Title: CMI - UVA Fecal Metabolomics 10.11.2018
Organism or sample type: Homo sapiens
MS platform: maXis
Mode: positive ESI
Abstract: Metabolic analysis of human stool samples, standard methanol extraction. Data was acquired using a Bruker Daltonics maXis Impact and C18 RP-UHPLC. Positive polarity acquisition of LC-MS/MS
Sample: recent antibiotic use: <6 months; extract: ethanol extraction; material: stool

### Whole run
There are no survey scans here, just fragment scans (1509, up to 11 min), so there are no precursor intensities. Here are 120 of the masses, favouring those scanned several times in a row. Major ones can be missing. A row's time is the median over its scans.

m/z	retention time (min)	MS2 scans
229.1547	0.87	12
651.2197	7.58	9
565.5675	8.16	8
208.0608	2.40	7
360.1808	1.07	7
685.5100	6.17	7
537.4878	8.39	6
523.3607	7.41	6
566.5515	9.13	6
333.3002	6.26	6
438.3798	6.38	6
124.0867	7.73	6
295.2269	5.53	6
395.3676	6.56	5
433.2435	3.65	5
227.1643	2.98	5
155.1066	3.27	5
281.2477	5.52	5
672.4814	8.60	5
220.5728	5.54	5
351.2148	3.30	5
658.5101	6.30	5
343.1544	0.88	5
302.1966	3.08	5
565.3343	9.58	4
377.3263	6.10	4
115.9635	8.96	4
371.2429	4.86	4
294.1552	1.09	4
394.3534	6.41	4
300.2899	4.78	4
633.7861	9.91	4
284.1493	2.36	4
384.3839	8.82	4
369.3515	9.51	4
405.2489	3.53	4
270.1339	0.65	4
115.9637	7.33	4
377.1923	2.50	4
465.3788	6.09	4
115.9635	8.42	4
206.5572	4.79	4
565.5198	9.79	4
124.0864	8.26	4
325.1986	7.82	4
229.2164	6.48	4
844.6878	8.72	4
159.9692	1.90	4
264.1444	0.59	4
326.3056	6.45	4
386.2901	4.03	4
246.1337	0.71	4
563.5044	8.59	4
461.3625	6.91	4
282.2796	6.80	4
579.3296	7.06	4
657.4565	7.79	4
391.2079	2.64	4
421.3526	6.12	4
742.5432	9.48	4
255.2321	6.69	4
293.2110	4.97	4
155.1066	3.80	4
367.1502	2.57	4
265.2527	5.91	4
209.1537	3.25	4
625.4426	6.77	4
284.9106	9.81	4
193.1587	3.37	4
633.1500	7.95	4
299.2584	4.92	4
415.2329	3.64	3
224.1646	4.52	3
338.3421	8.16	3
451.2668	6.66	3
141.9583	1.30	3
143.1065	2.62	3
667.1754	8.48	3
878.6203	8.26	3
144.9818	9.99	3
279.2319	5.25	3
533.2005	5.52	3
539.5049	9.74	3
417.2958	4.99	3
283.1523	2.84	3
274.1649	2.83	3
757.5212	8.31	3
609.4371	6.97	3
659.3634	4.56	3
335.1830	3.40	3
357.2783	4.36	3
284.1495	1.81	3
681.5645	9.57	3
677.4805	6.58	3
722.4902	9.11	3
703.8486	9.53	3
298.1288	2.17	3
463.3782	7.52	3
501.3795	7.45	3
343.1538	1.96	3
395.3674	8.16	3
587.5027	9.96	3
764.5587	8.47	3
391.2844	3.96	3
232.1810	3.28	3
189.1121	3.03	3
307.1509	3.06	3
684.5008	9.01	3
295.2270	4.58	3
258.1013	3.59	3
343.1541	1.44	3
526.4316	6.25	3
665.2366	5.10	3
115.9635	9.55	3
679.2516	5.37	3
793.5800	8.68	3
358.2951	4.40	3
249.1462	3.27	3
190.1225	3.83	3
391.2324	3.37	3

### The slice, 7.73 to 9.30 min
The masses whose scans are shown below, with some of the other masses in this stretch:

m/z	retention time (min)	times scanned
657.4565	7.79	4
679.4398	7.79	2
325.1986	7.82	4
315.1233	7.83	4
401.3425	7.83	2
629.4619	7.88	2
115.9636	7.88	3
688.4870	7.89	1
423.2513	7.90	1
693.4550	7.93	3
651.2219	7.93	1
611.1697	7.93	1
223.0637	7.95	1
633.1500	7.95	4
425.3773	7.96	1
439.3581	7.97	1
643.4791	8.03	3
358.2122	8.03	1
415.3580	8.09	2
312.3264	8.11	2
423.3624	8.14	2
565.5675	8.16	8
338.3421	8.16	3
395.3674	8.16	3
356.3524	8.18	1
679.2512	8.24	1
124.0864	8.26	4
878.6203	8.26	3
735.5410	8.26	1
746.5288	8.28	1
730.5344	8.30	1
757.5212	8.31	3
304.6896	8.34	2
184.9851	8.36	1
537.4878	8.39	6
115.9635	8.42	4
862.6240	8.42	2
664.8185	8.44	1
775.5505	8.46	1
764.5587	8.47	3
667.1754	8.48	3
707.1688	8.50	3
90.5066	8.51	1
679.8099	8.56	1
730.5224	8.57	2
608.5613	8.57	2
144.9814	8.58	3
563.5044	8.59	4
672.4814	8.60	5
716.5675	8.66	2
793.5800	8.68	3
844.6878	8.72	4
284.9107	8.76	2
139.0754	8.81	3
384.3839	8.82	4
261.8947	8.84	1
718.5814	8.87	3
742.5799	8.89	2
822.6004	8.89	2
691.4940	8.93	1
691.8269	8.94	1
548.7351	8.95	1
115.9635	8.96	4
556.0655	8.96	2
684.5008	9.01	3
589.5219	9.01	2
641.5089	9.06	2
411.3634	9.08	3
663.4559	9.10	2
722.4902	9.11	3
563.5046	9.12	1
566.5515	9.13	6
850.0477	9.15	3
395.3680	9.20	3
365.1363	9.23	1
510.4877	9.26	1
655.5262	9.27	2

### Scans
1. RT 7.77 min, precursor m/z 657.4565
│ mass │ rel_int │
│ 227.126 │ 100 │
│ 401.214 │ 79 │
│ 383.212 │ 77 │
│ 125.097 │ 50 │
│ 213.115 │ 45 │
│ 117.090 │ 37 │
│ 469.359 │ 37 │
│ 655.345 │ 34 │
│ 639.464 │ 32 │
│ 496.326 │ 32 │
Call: Ion formula C36H65O10+; adduct and structure open. A better scan would help confirm this. Much of the strong signal is not assigned to this ion.

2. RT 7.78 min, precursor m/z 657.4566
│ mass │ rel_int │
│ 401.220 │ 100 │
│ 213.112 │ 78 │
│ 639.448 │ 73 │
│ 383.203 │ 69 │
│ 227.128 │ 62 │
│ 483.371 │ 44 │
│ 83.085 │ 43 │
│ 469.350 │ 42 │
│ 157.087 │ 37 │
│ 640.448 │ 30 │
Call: Ion formula C36H65O10+; adduct and structure open. A better scan would help confirm this.

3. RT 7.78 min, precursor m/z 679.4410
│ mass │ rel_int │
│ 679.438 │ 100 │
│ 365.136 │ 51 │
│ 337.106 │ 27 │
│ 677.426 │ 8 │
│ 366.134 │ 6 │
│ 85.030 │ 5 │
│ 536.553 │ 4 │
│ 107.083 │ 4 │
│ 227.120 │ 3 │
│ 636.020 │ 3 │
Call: Tentative composition C36H64NaO10+.

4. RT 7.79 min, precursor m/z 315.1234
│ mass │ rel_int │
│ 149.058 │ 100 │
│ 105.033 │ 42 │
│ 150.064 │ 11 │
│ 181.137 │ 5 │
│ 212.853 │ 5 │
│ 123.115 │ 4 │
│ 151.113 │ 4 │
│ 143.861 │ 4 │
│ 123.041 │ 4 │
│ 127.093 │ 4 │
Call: Ion formula C18H19O5+; adduct and structure open. A better scan would help confirm this.

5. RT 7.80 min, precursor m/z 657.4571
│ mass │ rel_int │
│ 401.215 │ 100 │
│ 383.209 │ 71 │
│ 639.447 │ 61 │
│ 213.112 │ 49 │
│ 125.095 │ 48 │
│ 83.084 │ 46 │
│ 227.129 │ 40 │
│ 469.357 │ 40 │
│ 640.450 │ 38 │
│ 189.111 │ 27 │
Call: Ion formula C36H65O10+; adduct and structure open. A better scan would help confirm this.

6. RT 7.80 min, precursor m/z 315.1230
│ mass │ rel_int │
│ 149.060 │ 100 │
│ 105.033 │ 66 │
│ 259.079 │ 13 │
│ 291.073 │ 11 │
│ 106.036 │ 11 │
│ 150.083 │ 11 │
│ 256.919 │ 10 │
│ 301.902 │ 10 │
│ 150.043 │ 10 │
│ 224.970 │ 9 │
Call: [M+H]+ of C18H18O5, probably Diethylene glycol dibenzoate, O=C(OCCOCCOC(=O)c1ccccc1)c1ccccc1. Confidence 0.77.
Structure candidates for C18H18O5 [M+H]+, most likely first:
- Diethylene glycol dibenzoate, O=C(OCCOCCOC(=O)c1ccccc1)c1ccccc1 (77%)
- not listed (23%)
Peaks:
- 149.060: C9H9O2+ (*CCOC(=O)c1ccccc1)
- 105.033: C7H5O+ benzoyl

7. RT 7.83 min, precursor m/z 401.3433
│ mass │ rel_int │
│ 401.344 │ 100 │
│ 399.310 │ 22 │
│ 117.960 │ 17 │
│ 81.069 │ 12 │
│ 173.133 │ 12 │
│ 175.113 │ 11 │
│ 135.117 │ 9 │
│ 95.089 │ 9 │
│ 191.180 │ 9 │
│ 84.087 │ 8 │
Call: Small ions: 173.133 C13H17+, 135.117 C10H15+, 81.069 C6H9+.

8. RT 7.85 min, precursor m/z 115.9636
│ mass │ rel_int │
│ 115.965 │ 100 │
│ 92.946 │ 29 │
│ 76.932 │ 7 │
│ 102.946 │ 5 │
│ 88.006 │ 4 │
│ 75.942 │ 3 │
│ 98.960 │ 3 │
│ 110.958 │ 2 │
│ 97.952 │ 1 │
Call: Likely inorganic or metal-containing ion. Confidence 0.80.

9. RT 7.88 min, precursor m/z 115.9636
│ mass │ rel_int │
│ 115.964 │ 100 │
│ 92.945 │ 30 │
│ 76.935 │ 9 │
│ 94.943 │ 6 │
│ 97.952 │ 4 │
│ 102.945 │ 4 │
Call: Likely inorganic or metal-containing ion. Confidence 0.65.

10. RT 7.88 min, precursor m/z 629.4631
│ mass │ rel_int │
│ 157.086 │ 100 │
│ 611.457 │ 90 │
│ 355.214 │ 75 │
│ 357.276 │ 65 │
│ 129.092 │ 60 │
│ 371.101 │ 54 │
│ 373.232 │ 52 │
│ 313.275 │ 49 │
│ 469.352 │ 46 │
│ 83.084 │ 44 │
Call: Tentative composition C36H61N4O5+.

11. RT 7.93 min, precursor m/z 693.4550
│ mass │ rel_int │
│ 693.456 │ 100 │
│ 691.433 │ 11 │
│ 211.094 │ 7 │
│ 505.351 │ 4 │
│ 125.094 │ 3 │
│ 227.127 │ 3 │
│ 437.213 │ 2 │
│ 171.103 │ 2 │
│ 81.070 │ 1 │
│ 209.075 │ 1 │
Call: Ion formula C37H66NaO10+; adduct and structure open. Confidence 0.96. Likely class: Glycerolipids. A better scan would help confirm this.
Peaks:
- 693.456: C37H66NaO10+ precursor
- 505.351: C30H49O6+
- 437.213: C21H34NaO8+
- 227.127: C12H19O4+
- 211.094: C9H16NaO4+
- 125.094: C6H14NaO+
- 81.070: C6H9+

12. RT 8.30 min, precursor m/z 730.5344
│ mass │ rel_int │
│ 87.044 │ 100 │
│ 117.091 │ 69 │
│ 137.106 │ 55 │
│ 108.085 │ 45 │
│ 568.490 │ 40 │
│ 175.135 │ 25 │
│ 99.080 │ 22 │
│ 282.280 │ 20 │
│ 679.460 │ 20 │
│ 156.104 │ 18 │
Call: Small ions: 117.091 C6H13O2+, 99.080 C6H11O+, 87.044 C4H7O2+.

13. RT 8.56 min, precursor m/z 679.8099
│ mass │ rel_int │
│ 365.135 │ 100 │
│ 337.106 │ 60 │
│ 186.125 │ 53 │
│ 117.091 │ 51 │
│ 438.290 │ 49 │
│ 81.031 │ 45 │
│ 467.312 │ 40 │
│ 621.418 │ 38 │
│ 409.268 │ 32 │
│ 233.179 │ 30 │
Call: Small ions: 117.091 C6H13O2+.

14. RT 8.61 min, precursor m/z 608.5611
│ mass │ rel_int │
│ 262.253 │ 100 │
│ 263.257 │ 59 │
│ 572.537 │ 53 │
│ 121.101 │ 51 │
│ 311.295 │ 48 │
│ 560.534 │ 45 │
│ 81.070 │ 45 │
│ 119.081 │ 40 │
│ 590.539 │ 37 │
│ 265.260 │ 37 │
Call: Tentative composition C38H74NO4+. Much of the strong signal is not assigned to this ion.

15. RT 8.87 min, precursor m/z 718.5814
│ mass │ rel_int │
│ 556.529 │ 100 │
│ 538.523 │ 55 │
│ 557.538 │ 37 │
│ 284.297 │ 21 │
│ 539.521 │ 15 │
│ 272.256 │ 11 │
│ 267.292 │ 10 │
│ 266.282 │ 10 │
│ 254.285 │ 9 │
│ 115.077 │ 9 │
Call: A weak lead: HexCer 34:0;O3, C40H79NO9, [M+H]+. A better scan would help confirm this. Confidence 0.69.
Peaks:
- 556.529: C34H70NO4+

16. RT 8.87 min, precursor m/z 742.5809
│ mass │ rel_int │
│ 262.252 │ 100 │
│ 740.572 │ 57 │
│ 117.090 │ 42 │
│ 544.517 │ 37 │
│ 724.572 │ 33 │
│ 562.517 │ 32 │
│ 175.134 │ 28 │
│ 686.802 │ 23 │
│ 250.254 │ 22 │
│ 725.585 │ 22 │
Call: Ion formula C42H80NO9+; adduct and structure open. A better scan would help confirm this.

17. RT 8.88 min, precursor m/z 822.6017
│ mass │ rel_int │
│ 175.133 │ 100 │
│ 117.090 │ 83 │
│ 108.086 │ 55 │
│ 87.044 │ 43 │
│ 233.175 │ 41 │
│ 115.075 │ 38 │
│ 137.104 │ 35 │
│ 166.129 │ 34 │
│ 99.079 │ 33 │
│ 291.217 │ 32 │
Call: Tentative composition C47H85NO8P+. The call may need more than this one scan. Confidence 0.74.
Peaks:
- 291.217: C15H31O5+
- 175.133: C9H19O3+
- 117.090: C6H13O2+
- 115.075: C6H11O2+
- 99.079: C6H11O+
- 87.044: C4H7O2+

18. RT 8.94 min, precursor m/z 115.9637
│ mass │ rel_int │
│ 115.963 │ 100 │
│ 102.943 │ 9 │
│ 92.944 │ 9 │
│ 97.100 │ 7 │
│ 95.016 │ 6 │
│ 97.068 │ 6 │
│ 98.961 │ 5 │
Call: Likely inorganic or metal-containing ion. A better scan would help confirm this. Confidence 0.78.

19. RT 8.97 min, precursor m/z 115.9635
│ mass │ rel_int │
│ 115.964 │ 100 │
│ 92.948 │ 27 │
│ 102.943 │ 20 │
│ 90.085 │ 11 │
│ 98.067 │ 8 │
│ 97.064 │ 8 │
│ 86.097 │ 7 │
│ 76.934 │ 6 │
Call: Likely inorganic or metal-containing ion. A better scan would help confirm this. Confidence 0.77.

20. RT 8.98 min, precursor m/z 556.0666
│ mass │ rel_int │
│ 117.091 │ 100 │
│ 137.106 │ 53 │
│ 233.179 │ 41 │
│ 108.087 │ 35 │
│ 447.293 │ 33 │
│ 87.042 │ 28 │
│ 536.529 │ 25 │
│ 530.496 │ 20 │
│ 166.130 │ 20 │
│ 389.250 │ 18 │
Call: Small ions: 117.091 C6H13O2+.

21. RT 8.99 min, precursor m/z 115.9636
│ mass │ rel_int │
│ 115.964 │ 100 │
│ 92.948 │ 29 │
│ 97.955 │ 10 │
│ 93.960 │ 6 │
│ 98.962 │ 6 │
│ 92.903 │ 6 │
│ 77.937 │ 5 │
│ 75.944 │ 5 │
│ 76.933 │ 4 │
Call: Likely inorganic or metal-containing ion. A better scan would help confirm this. Confidence 0.78.

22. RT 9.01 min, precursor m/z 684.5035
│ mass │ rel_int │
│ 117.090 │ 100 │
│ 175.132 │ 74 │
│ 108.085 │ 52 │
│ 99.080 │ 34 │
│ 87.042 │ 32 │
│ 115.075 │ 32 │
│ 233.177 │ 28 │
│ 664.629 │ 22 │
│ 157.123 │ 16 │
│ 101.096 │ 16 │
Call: Small ions: 115.075 C6H11O2+, 101.096 C6H13O+, 99.080 C6H11O+.

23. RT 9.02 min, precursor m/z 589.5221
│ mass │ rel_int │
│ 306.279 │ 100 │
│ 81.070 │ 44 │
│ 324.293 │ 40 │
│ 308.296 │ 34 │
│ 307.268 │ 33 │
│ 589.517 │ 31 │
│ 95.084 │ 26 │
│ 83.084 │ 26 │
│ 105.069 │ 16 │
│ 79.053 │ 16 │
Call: Small ions: 81.070 C6H9+.

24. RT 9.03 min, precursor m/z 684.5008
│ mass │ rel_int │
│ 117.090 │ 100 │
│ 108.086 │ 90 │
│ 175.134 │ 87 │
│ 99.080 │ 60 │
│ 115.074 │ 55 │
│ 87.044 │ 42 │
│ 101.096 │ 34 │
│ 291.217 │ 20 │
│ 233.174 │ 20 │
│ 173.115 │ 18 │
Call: Small ions: 117.090 C6H13O2+, 101.096 C6H13O+, 99.080 C6H11O+, 87.044 C4H7O2+.

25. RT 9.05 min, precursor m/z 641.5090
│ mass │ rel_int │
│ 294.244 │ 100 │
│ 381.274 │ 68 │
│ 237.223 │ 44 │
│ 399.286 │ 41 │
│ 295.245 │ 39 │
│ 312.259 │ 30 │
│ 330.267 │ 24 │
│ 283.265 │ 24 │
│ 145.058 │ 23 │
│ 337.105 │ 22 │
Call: Ion formula C36H69N2O7+; adduct and structure open. A better scan would help confirm this.

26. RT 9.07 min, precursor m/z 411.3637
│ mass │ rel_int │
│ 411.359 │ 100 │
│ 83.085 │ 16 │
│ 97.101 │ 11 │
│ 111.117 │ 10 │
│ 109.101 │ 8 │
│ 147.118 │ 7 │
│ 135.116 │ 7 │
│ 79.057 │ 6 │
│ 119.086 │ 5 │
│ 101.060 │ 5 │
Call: Tentative composition C29H47O+. A better scan would help confirm this.

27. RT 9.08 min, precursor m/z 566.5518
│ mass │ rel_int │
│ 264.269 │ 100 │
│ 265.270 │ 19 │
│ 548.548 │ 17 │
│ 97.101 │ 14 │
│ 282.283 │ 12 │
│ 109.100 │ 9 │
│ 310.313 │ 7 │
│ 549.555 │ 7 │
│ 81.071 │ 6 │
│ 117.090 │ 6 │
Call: Ion formula C36H72NO3+; adduct and structure open.

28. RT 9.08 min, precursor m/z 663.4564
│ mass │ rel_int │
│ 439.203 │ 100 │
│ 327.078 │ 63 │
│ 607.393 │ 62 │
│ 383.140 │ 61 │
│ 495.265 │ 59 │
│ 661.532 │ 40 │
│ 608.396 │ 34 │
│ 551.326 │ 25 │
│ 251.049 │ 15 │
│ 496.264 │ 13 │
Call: [M+H]+ of C42H63O4P, probably Tris(2,4-di-tert-butylphenyl)phosphate, CC(C)(C)c1ccc(OP(=O)(Oc2ccc(C(C)(C)C)cc2C(C)(C)C)Oc2ccc(C(C)(C)C)cc2C(C)(C)C)c(C(C)(C)C)c1. Confidence 0.80. Likely class: Organic phosphoric acids and derivatives.
Structure candidates for C42H63O4P [M+H]+, most likely first:
- Tris(2,4-di-tert-butylphenyl)phosphate, CC(C)(C)c1ccc(OP(=O)(Oc2ccc(C(C)(C)C)cc2C(C)(C)C)Oc2ccc(C(C)(C)C)cc2C(C)(C)C)c(C(C)(C)C)c1 (80%)
- not listed (20%)
Peaks:
- 608.396: C38H57O4P+•
- 495.265: C30H40O4P+
- 439.203: C26H32O4P+
- 383.140: C22H24O4P+
- 327.078: C18H16O4P+

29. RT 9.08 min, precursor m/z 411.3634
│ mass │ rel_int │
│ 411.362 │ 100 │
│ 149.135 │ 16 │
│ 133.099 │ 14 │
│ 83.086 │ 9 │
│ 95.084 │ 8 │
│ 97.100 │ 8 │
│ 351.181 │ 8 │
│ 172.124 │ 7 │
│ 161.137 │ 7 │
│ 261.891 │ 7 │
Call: Tentative composition C29H47O+. A better scan would help confirm this.

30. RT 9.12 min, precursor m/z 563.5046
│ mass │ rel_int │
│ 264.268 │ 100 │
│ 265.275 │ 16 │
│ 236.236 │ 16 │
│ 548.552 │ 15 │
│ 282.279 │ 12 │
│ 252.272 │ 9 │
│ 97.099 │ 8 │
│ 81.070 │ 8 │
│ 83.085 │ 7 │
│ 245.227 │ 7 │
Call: Tentative composition C36H67O4+. A better scan would help confirm this. Much of the strong signal is not assigned to this ion.

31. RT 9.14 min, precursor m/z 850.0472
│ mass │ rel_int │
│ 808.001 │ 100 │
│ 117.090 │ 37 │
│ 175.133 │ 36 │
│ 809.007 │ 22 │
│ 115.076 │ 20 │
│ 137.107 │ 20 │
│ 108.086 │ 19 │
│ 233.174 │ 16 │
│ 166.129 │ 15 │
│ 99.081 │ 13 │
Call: Small ions: 137.107 C8H13N2+, 117.090 C6H13O2+, 115.076 C6H11O2+, 99.081 C6H11O+.

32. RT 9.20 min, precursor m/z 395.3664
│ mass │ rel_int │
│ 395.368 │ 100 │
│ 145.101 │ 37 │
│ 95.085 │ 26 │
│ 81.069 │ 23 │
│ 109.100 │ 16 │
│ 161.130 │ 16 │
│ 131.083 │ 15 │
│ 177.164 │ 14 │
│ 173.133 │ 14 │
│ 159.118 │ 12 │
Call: Tentative composition C29H47+. A better scan would help confirm this.

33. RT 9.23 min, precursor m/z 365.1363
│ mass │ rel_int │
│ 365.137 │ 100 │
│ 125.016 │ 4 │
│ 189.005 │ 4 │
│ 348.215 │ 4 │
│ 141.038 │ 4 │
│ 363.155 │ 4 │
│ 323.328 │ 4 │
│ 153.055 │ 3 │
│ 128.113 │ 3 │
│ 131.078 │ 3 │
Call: Tentative composition C20H22NaO5+. A better scan would help confirm this.

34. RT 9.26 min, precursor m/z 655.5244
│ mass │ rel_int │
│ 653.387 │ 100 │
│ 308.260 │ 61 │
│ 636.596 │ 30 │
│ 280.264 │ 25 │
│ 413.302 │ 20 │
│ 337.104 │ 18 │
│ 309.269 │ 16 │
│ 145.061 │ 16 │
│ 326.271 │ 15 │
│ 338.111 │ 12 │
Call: Tentative composition C37H71N2O7+. A better scan would help confirm this.

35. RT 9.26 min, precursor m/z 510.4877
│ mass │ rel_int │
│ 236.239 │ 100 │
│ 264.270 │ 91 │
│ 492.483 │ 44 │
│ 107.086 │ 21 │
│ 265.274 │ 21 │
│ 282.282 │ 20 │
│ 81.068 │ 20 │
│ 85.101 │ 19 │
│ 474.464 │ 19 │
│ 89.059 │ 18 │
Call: Ion formula C32H64NO3+; adduct and structure open.

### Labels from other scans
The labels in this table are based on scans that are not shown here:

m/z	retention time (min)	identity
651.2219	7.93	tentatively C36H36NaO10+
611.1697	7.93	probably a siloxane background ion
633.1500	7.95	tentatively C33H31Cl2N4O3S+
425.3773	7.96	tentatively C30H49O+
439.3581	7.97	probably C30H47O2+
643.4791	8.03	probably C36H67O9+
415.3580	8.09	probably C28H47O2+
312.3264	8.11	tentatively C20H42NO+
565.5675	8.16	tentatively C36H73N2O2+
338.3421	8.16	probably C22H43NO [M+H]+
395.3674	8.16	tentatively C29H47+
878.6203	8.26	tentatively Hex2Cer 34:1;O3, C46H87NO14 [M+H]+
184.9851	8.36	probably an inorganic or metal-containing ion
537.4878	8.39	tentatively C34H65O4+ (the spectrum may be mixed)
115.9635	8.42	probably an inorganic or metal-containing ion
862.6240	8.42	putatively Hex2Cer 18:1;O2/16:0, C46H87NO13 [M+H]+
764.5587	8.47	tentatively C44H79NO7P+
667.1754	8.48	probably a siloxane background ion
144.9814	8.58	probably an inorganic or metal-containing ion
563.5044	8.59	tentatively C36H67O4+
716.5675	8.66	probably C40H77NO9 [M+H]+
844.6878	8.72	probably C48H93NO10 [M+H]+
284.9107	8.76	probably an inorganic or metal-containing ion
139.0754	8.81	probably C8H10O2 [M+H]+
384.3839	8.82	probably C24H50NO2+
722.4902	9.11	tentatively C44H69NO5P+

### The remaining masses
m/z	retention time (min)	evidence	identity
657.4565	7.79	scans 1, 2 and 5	probably C36H65O10+ (the spectrum may be mixed)
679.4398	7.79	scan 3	tentatively C36H64NaO10+
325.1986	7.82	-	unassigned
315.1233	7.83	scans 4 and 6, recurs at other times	likely Diethylene glycol dibenzoate, C18H18O5 [M+H]+, usually a lab contaminant (perhaps background, or a peak's tail)
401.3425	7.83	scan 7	unassigned
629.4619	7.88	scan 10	tentatively C36H61N4O5+
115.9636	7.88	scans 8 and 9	probably an inorganic or metal-containing ion
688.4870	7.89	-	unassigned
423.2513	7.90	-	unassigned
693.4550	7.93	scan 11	probably C37H66NaO10+
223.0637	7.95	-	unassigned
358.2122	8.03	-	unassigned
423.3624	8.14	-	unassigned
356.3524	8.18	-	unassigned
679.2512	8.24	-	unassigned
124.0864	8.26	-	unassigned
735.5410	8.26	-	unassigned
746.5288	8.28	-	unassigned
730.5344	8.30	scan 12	unassigned
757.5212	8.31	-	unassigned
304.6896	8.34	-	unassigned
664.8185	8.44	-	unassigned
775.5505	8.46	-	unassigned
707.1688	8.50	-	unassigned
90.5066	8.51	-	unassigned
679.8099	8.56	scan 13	unassigned
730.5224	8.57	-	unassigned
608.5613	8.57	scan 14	tentatively C38H74NO4+ (the spectrum may be mixed)
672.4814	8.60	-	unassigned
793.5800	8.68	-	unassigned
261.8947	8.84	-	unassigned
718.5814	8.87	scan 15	tentatively HexCer 34:0;O3, C40H79NO9 [M+H]+
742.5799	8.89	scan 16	probably C42H80NO9+
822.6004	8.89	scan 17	tentatively C47H85NO8P+
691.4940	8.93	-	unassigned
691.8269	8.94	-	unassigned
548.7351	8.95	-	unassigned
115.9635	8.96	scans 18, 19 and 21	probably an inorganic or metal-containing ion
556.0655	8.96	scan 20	unassigned
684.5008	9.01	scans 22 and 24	unassigned
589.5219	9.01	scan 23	unassigned
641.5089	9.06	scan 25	probably C36H69N2O7+
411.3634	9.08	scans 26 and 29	tentatively C29H47O+
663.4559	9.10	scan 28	likely Tris(2,4-di-tert-butylphenyl)phosphate, C42H63O4P [M+H]+, usually a lab contaminant
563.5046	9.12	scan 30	tentatively C36H67O4+ (the spectrum may be mixed)
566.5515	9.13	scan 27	probably C36H72NO3+
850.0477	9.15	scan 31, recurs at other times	unassigned (perhaps background, or a peak's tail)
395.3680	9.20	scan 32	tentatively C29H47+
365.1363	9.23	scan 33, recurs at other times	tentatively C20H22NaO5+ (perhaps background, or a peak's tail)
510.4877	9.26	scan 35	probably C32H64NO3+
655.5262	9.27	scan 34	tentatively C37H71N2O7+